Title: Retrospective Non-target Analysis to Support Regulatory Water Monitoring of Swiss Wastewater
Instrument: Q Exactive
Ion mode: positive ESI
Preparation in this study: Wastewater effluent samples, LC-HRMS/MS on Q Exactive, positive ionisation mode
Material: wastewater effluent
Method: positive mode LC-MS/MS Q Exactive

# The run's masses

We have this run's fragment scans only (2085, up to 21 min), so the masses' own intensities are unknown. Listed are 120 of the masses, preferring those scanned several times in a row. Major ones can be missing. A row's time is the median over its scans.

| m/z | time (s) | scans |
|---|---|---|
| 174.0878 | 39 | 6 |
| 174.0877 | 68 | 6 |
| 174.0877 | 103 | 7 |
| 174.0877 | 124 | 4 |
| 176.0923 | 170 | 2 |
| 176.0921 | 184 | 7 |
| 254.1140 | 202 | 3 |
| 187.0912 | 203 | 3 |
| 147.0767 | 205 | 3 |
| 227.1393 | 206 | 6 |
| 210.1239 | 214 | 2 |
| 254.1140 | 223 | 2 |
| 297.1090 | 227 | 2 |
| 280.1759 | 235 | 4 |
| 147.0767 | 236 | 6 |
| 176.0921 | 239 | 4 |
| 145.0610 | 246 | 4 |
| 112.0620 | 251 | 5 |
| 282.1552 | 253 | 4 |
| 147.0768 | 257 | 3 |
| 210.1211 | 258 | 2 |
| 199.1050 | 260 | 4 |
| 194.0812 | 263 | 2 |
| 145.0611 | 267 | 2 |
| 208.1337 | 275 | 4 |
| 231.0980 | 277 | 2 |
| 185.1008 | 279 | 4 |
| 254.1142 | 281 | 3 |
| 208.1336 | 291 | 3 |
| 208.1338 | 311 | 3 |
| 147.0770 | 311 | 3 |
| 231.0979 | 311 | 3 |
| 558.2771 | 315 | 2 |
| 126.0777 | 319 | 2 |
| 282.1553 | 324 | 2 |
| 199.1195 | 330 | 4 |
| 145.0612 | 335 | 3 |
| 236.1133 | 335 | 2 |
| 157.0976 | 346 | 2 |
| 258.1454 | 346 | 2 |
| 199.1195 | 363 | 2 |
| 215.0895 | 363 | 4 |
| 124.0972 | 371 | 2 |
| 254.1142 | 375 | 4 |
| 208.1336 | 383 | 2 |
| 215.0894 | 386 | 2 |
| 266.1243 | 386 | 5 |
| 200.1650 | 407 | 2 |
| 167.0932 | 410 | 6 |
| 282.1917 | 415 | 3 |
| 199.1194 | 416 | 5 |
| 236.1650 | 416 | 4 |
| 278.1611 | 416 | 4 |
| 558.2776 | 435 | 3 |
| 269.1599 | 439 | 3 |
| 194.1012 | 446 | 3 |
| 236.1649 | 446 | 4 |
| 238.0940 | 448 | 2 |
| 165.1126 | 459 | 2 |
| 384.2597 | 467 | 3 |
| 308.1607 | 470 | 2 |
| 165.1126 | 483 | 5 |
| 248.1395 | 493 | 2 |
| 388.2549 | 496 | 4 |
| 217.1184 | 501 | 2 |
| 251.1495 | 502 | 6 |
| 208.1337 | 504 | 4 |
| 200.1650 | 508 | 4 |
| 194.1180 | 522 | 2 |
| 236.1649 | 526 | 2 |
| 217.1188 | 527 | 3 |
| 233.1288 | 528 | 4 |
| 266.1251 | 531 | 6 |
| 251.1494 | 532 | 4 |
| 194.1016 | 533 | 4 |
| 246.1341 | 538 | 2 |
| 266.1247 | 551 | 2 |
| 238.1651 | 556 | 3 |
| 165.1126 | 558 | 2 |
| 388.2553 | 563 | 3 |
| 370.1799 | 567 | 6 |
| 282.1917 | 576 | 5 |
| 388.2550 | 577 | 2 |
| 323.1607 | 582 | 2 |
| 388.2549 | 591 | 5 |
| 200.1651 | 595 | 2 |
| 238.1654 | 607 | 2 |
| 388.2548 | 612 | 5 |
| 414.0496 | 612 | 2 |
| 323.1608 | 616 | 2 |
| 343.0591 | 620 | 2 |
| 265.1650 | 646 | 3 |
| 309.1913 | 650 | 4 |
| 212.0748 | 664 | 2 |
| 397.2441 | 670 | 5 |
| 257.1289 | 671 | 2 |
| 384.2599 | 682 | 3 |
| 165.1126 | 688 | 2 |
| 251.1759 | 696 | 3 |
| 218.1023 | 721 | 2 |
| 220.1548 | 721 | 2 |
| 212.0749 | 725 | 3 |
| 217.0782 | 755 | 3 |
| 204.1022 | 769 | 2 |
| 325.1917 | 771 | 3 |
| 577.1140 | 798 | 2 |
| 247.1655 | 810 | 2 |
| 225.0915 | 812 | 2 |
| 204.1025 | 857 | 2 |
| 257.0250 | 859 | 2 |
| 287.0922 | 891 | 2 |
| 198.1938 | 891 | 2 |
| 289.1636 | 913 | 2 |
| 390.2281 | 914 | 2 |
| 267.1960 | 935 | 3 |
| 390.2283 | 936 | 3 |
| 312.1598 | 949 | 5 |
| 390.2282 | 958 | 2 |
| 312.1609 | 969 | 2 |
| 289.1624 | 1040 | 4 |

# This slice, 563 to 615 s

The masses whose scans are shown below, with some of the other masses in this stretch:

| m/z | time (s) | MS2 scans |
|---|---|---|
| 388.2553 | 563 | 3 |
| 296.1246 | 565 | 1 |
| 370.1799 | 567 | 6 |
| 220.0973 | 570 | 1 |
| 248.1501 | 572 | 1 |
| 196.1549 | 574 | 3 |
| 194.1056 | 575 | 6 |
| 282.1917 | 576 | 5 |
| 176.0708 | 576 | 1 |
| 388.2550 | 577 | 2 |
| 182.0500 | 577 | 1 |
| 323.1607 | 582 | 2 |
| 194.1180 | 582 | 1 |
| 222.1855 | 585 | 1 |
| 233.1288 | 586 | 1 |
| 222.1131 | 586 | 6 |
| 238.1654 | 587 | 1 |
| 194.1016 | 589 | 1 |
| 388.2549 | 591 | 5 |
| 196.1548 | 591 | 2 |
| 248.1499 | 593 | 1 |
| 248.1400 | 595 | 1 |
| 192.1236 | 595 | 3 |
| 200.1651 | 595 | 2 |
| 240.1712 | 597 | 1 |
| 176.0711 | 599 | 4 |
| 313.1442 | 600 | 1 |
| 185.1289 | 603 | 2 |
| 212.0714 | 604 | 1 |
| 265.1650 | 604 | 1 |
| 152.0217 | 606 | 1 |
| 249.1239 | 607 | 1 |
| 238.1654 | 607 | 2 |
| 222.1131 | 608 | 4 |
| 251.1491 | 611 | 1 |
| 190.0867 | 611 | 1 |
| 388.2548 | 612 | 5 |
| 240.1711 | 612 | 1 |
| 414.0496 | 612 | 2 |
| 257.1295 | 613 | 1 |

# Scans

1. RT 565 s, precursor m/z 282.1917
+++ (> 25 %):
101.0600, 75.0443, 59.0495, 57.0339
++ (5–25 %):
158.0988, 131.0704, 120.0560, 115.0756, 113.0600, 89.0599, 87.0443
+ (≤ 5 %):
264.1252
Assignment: C12H28NO6+; most likely C12H24O6 as [M+NH4]+. No structure assigned.
Candidates for C12H24O6 [M+NH4]+, with the chance of each:
- 18-Crown-6, C1COCCOCCOCCOCCOCCO1: 0.14
- COCCOCCOCCOCCOCC1CO1: 0.08
- 2-(methoxymethyl)-1,4,7,10,13-pentaoxacyclopentadecane, COCC1COCCOCCOCCOCCO1: 0.06
- other: 0.72
Fragment ions:
- m/z 57.0339 C3H5O+
- m/z 59.0495 C3H7O+
- m/z 75.0443 C3H7O2+
- m/z 87.0443 C4H7O2+
- m/z 89.0599 C4H9O2+
- m/z 101.0600 C5H9O2+
- m/z 113.0600 C6H9O2+
- m/z 115.0756 C6H11O2+
- m/z 131.0704 C6H11O3+

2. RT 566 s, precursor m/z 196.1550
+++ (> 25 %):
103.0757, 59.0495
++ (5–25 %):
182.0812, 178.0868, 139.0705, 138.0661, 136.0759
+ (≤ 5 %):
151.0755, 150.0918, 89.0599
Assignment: 2-(2-(2-ethoxyethoxy)ethoxy)ethanol, COCCOCCOCCOC or a close isomer (C8H18O4, [M+NH4]+).
Candidates for C8H18O4 [M+NH4]+, with the chance of each:
- 2-(2-(2-ethoxyethoxy)ethoxy)ethanol, COCCOCCOCCOC: 0.47
- other: 0.53
Fragment ions:
- m/z 59.0495 C3H7O+
- m/z 89.0599 C4H9O2+
- m/z 103.0757 C5H11O2+

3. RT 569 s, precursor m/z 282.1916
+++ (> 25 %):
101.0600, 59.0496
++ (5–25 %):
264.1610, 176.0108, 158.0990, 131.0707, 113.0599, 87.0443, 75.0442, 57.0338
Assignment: C12H28NO6+; most likely C12H24O6 as [M+NH4]+. No structure assigned.
Candidates for C12H24O6 [M+NH4]+, with the chance of each:
- 18-Crown-6, C1COCCOCCOCCOCCOCCO1: 0.14
- COCCOCCOCCOCCOCC1CO1: 0.08
- 2-(methoxymethyl)-1,4,7,10,13-pentaoxacyclopentadecane, COCC1COCCOCCOCCOCCO1: 0.06
- other: 0.72
Fragment ions:
- m/z 57.0338 C3H5O+
- m/z 59.0496 C3H7O+
- m/z 75.0442 C3H7O2+
- m/z 87.0443 C4H7O2+
- m/z 101.0600 C5H9O2+
- m/z 113.0599 C6H9O2+
- m/z 131.0707 C6H11O3+

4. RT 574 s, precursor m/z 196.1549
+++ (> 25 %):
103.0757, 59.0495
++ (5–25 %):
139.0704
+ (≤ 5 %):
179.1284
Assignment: 2-(2-(2-ethoxyethoxy)ethoxy)ethanol, COCCOCCOCCOC or a close isomer (C8H18O4, [M+NH4]+).
Candidates for C8H18O4 [M+NH4]+, with the chance of each:
- 2-(2-(2-ethoxyethoxy)ethoxy)ethanol, COCCOCCOCCOC: 0.46
- other: 0.54
Fragment ions:
- m/z 59.0495 C3H7O+
- m/z 103.0757 C5H11O2+
- m/z 179.1284 C8H19O4+ loss of NH3

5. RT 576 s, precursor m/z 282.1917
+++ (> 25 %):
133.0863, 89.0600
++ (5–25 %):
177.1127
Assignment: Likely 18-Crown-6, C1COCCOCCOCCOCCOCCO1 (C12H24O6, [M+NH4]+). Likely class: Organooxygen compounds.
Candidates for C12H24O6 [M+NH4]+, with the chance of each:
- 18-Crown-6, C1COCCOCCOCCOCCOCCO1: 0.79
- other: 0.21
Fragment ions:
- m/z 89.0600 C4H9O2+
- m/z 133.0863 C6H13O3+
- m/z 177.1127 C8H17O4+

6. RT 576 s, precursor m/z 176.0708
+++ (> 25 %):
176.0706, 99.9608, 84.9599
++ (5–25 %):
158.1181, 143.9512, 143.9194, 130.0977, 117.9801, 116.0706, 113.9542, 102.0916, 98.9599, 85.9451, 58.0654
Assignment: Best ion formula, uncertain: C10H10NO2+. The call may need more than this one scan. Much of the strong signal is not assigned to this ion.

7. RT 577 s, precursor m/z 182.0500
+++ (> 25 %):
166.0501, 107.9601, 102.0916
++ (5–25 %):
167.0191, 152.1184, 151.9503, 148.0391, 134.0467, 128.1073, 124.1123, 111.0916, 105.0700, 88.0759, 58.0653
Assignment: Losses from the precursor: CH4S to 134.0467. By mass alone: 134.0467 C5H4N5+, 105.0700 C8H9+, 102.0916 C5H12NO+, 88.0759 C4H10NO+, 58.0653 C3H8N+.

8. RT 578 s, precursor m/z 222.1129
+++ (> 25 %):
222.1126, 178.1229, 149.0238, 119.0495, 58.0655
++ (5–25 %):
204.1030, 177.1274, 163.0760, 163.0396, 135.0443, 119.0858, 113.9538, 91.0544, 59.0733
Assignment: Composition C12H16NO3+; not identified further.
Fragment ions:
- m/z 58.0655 C3H8N+
- m/z 91.0544 C7H7+
- m/z 119.0495 C8H7O+
- m/z 119.0858 C9H11+
- m/z 135.0443 C8H7O2+ loss of C4H9NO
- m/z 149.0238 C8H5O3+ loss of C4H11N
- m/z 163.0396 C9H7O3+ loss of C3H9N
- m/z 163.0760 C10H11O2+ loss of C2H5NO
- m/z 178.1229 C11H16NO+ loss of CO2
- m/z 204.1030 C12H14NO2+ loss of H2O
- m/z 222.1126 C12H16NO3+ (precursor)

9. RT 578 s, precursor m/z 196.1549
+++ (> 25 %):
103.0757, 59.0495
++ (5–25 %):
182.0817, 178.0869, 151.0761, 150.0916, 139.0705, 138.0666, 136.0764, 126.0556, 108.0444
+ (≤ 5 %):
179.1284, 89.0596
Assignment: 2-(2-(2-ethoxyethoxy)ethoxy)ethanol, COCCOCCOCCOC or a close isomer (C8H18O4, [M+NH4]+).
Candidates for C8H18O4 [M+NH4]+, with the chance of each:
- 2-(2-(2-ethoxyethoxy)ethoxy)ethanol, COCCOCCOCCOC: 0.47
- other: 0.53
Fragment ions:
- m/z 59.0495 C3H7O+
- m/z 89.0596 C4H9O2+
- m/z 103.0757 C5H11O2+
- m/z 179.1284 C8H19O4+ loss of NH3

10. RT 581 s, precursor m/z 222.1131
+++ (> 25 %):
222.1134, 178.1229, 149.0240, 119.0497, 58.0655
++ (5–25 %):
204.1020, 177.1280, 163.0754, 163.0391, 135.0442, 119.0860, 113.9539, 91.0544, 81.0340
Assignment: C12H16NO3+; most likely C12H15NO3 as [M+H]+. No structure assigned.
Fragment ions:
- m/z 58.0655 C3H8N+
- m/z 81.0340 C5H5O+
- m/z 91.0544 C7H7+
- m/z 119.0497 C8H7O+
- m/z 119.0860 C9H11+
- m/z 135.0442 C8H7O2+ loss of C4H9NO
- m/z 149.0240 C8H5O3+ loss of C4H11N
- m/z 163.0391 C9H7O3+ loss of C3H9N
- m/z 163.0754 C10H11O2+ loss of C2H5NO
- m/z 178.1229 C11H16NO+ loss of CO2
- m/z 204.1020 C12H14NO2+ loss of H2O
- m/z 222.1134 C12H16NO3+ (precursor)

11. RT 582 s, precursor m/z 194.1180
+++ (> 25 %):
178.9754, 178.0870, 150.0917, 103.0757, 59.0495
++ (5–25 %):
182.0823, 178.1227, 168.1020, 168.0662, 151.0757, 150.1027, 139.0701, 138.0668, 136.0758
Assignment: C11H16NO2+; most likely C11H15NO2 as [M+H]+. No structure assigned.
Fragment ions:
- m/z 59.0495 C3H7O+
- m/z 103.0757 C5H11O2+ loss of C6H5N
- m/z 136.0758 C8H10NO+ loss of C3H6O
- m/z 150.0917 C9H12NO+ loss of C2H4O
- m/z 151.0757 C9H11O2+ loss of C2H5N
- m/z 168.1020 C9H14NO2+ loss of C2H2
- m/z 178.0870 C10H12NO2+ loss of CH4

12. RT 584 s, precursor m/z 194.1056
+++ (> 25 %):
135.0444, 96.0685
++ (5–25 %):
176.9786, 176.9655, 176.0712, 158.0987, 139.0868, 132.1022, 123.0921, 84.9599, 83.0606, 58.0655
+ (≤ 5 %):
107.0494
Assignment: By mass alone: 139.0868 C7H11N2O+, 123.0921 C7H11N2+, 83.0606 C4H7N2+, 58.0655 C3H8N+.

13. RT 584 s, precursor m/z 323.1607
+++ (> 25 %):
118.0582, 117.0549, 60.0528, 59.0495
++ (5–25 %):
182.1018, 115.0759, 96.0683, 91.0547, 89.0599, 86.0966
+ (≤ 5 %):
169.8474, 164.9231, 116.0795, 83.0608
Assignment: Best ion formula, uncertain: C16H23N2O5+. The call may need more than this one scan.
Fragment ions:
- m/z 59.0495 C3H7O+
- m/z 83.0608 C4H7N2+
- m/z 86.0966 C5H12N+
- m/z 89.0599 C4H9O2+
- m/z 91.0547 C7H7+
- m/z 115.0759 C6H11O2+
- m/z 117.0549 C5H9O3+

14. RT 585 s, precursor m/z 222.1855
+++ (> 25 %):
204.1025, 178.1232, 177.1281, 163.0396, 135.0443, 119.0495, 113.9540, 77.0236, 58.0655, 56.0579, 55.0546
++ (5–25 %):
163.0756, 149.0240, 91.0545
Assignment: C14H24NO+; most likely C14H23NO as [M+H]+. No structure assigned.
Candidates for C14H23NO [M+H]+, with the chance of each:
- Tapentadol, CCC(c1cccc(O)c1)C(C)CN(C)C: 0.15
- other: 0.85
Fragment ions:
- m/z 55.0546 C4H7+
- m/z 58.0655 C3H8N+
- m/z 91.0545 C7H7+
- m/z 119.0495 C8H7O+
- m/z 177.1281 C12H17O+ loss of C2H7N
- m/z 178.1232 C11H16NO+ loss of C3H8

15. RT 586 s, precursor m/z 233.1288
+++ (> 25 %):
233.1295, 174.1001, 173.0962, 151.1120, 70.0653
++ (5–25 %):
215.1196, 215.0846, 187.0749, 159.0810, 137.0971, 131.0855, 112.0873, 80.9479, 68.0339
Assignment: Best ion formula, uncertain: C13H17N2O2+. A better scan would help confirm this.
Fragment ions:
- m/z 70.0653 C4H8N+
- m/z 131.0855 C10H11+
- m/z 137.0971 C9H13O+ loss of C4H4N2O
- m/z 151.1120 C10H15O+ loss of C3H2N2O
- m/z 159.0810 C11H11O+ loss of C2H6N2O
- m/z 173.0962 C12H13O+ loss of CH4N2O
- m/z 233.1295 C13H17N2O2+ (precursor)

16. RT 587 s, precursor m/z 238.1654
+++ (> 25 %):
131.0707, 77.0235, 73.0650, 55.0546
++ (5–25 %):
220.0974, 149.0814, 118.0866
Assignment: C10H24NO5+; most likely C10H20O5 as [M+NH4]+. No structure assigned.
Fragment ions:
- m/z 55.0546 C4H7+
- m/z 73.0650 C4H9O+
- m/z 77.0235 C2H5O3+
- m/z 149.0814 C6H13O4+ loss of C4H11NO

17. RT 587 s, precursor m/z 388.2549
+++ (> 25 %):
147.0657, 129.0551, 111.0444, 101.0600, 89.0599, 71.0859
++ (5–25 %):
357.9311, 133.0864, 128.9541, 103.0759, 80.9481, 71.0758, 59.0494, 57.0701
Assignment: Probably not a sample metabolite as such: magnesium adduct ion, MgC18H38NO6+.

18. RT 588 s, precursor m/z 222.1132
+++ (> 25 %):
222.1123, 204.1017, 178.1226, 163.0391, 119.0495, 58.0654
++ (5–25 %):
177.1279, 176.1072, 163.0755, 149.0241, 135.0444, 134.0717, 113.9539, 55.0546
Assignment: Composition C12H16NO3+; not identified further.
Fragment ions:
- m/z 55.0546 C4H7+
- m/z 58.0654 C3H8N+
- m/z 119.0495 C8H7O+
- m/z 135.0444 C8H7O2+ loss of C4H9NO
- m/z 149.0241 C8H5O3+ loss of C4H11N
- m/z 163.0391 C9H7O3+ loss of C3H9N
- m/z 163.0755 C10H11O2+ loss of C2H5NO
- m/z 176.1072 C11H14NO+ loss of CH2O2
- m/z 178.1226 C11H16NO+ loss of CO2
- m/z 204.1017 C12H14NO2+ loss of H2O
- m/z 222.1123 C12H16NO3+ (precursor)

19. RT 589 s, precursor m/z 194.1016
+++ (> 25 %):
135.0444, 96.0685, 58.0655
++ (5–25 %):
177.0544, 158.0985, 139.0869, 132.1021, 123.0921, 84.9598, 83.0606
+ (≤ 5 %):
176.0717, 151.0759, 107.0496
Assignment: By mass alone: 132.1021 C6H14NO2+, 83.0606 C4H7N2+, 58.0655 C3H8N+.

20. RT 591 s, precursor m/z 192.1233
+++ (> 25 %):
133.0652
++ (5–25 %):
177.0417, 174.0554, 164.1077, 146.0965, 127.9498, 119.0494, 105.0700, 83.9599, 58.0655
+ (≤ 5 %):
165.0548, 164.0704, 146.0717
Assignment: Best ion formula, uncertain: C8H18NO4+. The call may need more than this one scan.

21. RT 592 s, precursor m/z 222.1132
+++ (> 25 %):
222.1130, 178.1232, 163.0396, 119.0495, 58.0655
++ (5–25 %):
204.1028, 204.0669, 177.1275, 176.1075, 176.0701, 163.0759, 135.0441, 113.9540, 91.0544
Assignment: Composition C12H16NO3+; not identified further.
Fragment ions:
- m/z 58.0655 C3H8N+
- m/z 91.0544 C7H7+
- m/z 119.0495 C8H7O+
- m/z 135.0441 C8H7O2+ loss of C4H9NO
- m/z 163.0396 C9H7O3+ loss of C3H9N
- m/z 163.0759 C10H11O2+ loss of C2H5NO
- m/z 176.1075 C11H14NO+ loss of CH2O2
- m/z 178.1232 C11H16NO+ loss of CO2
- m/z 204.1028 C12H14NO2+ loss of H2O
- m/z 222.1130 C12H16NO3+ (precursor)

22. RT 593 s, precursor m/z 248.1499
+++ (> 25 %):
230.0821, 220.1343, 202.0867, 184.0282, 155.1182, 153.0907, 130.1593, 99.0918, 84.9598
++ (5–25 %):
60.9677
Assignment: By mass alone: 155.1182 C8H15N2O+, 130.1593 C8H20N+, 99.0918 C5H11N2+.

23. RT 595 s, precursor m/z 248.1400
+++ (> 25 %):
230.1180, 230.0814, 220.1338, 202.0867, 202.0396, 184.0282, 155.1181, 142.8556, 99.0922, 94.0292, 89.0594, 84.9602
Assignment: Composition C13H18N3O2+; not identified further. A better scan would help confirm this.

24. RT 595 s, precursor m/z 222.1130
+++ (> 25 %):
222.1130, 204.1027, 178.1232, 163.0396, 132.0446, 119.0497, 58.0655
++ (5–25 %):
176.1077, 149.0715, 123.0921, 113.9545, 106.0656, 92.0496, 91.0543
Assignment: Composition C12H16NO3+; not identified further.
Fragment ions:
- m/z 58.0655 C3H8N+
- m/z 91.0543 C7H7+
- m/z 92.0496 C6H6N+
- m/z 106.0656 C7H8N+
- m/z 119.0497 C8H7O+
- m/z 132.0446 C8H6NO+ loss of C4H10O2
- m/z 163.0396 C9H7O3+ loss of C3H9N
- m/z 176.1077 C11H14NO+ loss of CH2O2
- m/z 178.1232 C11H16NO+ loss of CO2
- m/z 204.1027 C12H14NO2+ loss of H2O
- m/z 222.1130 C12H16NO3+ (precursor)

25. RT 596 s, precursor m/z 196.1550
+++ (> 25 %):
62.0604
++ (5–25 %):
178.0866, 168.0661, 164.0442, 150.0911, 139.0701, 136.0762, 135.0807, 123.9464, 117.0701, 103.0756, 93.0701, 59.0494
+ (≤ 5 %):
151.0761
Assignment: Composition C8H22NO4+; not identified further. A better scan would help confirm this.
Fragment ions:
- m/z 59.0494 C3H7O+
- m/z 93.0701 C7H9+
- m/z 103.0756 C5H11O2+

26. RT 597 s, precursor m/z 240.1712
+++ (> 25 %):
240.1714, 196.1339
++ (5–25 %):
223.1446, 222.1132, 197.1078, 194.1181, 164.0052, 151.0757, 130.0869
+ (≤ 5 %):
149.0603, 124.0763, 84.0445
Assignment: Composition C12H22N3O2+; not identified further.
Fragment ions:
- m/z 84.0445 C4H6NO+
- m/z 124.0763 C7H10NO+
- m/z 130.0869 C6H12NO2+
- m/z 151.0757 C9H11O2+ loss of C3H11N3
- m/z 194.1181 C11H16NO2+ loss of CH6N2
- m/z 196.1339 C11H18NO2+ loss of CH4N2
- m/z 223.1446 C12H19N2O2+ loss of NH3
- m/z 240.1714 C12H22N3O2+ (precursor)

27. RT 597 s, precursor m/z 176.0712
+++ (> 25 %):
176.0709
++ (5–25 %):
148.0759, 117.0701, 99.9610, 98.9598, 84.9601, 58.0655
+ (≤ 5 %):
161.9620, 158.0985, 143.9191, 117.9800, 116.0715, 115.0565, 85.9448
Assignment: Best ion formula, uncertain: C10H10NO2+. The call may need more than this one scan.

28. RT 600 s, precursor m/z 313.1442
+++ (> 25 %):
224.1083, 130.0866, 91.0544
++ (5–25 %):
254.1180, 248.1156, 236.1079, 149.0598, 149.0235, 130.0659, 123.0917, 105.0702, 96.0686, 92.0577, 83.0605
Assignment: By mass alone: 149.0235 C8H5O3+, 130.0866 C6H12NO2+, 130.0659 C9H8N+, 123.0917 C7H11N2+, 105.0702 C8H9+, 91.0544 C7H7+, 83.0605 C4H7N2+.

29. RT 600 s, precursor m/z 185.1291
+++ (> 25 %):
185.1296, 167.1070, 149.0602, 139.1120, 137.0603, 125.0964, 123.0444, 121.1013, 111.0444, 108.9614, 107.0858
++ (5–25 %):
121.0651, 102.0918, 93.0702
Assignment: Best ion formula, uncertain: C9H17N2O2+. A better scan would help confirm this.
Fragment ions:
- m/z 93.0702 C7H9+ loss of C2H8N2O2
- m/z 102.0918 C5H12NO+ loss of C4H5NO
- m/z 107.0858 C8H11+ loss of CH6N2O2
- m/z 111.0444 C6H7O2+ loss of C3H10N2
- m/z 121.0651 C8H9O+
- m/z 125.0964 C8H13O+ loss of CH4N2O
- m/z 185.1296 C9H17N2O2+ (precursor)

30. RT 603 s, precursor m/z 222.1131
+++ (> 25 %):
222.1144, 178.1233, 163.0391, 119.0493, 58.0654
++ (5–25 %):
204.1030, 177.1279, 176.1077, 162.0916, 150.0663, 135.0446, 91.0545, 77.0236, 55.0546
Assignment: Composition C12H16NO3+; not identified further.
Fragment ions:
- m/z 55.0546 C4H7+
- m/z 58.0654 C3H8N+
- m/z 77.0236 C2H5O3+
- m/z 91.0545 C7H7+
- m/z 119.0493 C8H7O+
- m/z 135.0446 C8H7O2+ loss of C4H9NO
- m/z 162.0916 C10H12NO+ loss of C2H4O2
- m/z 163.0391 C9H7O3+ loss of C3H9N
- m/z 176.1077 C11H14NO+ loss of CH2O2
- m/z 178.1233 C11H16NO+ loss of CO2
- m/z 204.1030 C12H14NO2+ loss of H2O
- m/z 222.1144 C12H16NO3+ (precursor)

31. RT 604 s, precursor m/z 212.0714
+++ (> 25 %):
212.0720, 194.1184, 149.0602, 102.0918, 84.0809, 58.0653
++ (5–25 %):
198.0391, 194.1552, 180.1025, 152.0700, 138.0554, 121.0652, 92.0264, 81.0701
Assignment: By mass alone: 58.0653 C3H8N+.

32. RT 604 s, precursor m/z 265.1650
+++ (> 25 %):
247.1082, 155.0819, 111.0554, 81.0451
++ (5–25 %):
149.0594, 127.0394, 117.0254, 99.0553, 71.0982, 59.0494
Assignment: By mass alone: 155.0819 C7H11N2O2+, 111.0554 C5H7N2O+, 99.0553 C4H7N2O+, 81.0451 C4H5N2+, 59.0494 C3H7O+.

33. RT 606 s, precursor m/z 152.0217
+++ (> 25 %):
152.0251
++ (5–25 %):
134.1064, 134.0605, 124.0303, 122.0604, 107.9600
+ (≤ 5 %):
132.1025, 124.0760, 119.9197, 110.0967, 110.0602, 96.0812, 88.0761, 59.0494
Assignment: No annotation.

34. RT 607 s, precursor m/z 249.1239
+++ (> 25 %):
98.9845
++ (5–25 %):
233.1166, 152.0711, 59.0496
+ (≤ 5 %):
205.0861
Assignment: By mass alone: 152.0711 C8H10NO2+, 59.0496 C3H7O+.

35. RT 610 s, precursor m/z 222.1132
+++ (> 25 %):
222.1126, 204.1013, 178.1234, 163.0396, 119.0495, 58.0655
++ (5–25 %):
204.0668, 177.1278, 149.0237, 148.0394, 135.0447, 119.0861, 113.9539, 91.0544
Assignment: Composition C12H16NO3+; not identified further.
Fragment ions:
- m/z 58.0655 C3H8N+
- m/z 91.0544 C7H7+
- m/z 119.0495 C8H7O+
- m/z 119.0861 C9H11+
- m/z 135.0447 C8H7O2+ loss of C4H9NO
- m/z 148.0394 C8H6NO2+ loss of C4H10O
- m/z 149.0237 C8H5O3+ loss of C4H11N
- m/z 163.0396 C9H7O3+ loss of C3H9N
- m/z 178.1234 C11H16NO+ loss of CO2
- m/z 222.1126 C12H16NO3+ (precursor)

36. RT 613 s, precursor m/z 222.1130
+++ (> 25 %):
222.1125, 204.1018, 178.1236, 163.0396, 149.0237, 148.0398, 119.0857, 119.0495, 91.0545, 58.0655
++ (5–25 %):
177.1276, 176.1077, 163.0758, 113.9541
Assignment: Composition C12H16NO3+; not identified further.
Fragment ions:
- m/z 58.0655 C3H8N+
- m/z 91.0545 C7H7+
- m/z 119.0495 C8H7O+
- m/z 119.0857 C9H11+
- m/z 148.0398 C8H6NO2+ loss of C4H10O
- m/z 149.0237 C8H5O3+ loss of C4H11N
- m/z 163.0396 C9H7O3+ loss of C3H9N
- m/z 163.0758 C10H11O2+ loss of C2H5NO
- m/z 176.1077 C11H14NO+ loss of CH2O2
- m/z 178.1236 C11H16NO+ loss of CO2
- m/z 204.1018 C12H14NO2+ loss of H2O
- m/z 222.1125 C12H16NO3+ (precursor)

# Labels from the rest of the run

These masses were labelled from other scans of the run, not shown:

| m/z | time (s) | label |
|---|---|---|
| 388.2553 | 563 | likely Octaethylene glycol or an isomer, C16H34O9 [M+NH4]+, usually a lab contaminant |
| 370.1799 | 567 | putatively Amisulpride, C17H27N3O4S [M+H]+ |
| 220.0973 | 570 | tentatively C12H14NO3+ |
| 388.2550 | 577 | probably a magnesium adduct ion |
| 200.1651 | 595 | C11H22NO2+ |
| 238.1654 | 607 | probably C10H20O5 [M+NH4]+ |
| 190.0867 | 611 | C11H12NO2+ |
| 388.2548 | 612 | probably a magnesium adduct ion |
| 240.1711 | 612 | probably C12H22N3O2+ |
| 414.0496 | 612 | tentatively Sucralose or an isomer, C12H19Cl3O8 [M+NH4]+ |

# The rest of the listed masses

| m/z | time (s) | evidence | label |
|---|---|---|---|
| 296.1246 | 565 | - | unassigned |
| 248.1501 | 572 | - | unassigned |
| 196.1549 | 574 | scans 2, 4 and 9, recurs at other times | 2-(2-(2-ethoxyethoxy)ethoxy)ethanol or an isomer, C8H18O4 [M+NH4]+, usually a lab contaminant (perhaps background, or a peak's tail) |
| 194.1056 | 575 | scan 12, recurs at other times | unassigned (perhaps background, or a peak's tail) |
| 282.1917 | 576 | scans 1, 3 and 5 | likely 18-Crown-6, C12H24O6 [M+NH4]+, usually a lab contaminant |
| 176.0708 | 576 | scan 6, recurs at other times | tentatively C10H10NO2+ (the spectrum may be mixed) (perhaps background, or a peak's tail) |
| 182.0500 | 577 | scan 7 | unassigned |
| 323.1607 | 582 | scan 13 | tentatively C16H23N2O5+ |
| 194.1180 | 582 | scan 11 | probably C11H15NO2 [M+H]+ |
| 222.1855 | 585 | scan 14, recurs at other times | probably C14H23NO [M+H]+ (perhaps background, or a peak's tail) |
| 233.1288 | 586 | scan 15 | tentatively C13H17N2O2+ |
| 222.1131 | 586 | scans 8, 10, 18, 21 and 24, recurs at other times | probably C12H15NO3 [M+H]+ (perhaps background, or a peak's tail) |
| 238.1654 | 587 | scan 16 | probably C10H20O5 [M+NH4]+ |
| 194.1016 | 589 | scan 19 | unassigned |
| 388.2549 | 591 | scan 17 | probably a magnesium adduct ion |
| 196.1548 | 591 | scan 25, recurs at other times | probably C8H22NO4+ (perhaps background, or a peak's tail) |
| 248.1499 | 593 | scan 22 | unassigned |
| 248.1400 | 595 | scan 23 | probably C13H18N3O2+ |
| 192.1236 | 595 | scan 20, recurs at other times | tentatively C8H18NO4+ (perhaps background, or a peak's tail) |
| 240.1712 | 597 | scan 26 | C12H22N3O2+ |
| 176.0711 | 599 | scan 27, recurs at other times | tentatively C10H10NO2+ (perhaps background, or a peak's tail) |
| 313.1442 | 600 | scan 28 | unassigned |
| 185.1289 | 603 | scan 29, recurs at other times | tentatively C9H17N2O2+ (perhaps background, or a peak's tail) |
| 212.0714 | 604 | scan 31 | unassigned |
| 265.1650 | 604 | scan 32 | unassigned |
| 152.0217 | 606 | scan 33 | unassigned |
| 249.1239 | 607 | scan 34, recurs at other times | unassigned (perhaps background, or a peak's tail) |
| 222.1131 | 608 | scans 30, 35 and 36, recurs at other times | C12H16NO3+ (perhaps background, or a peak's tail) |
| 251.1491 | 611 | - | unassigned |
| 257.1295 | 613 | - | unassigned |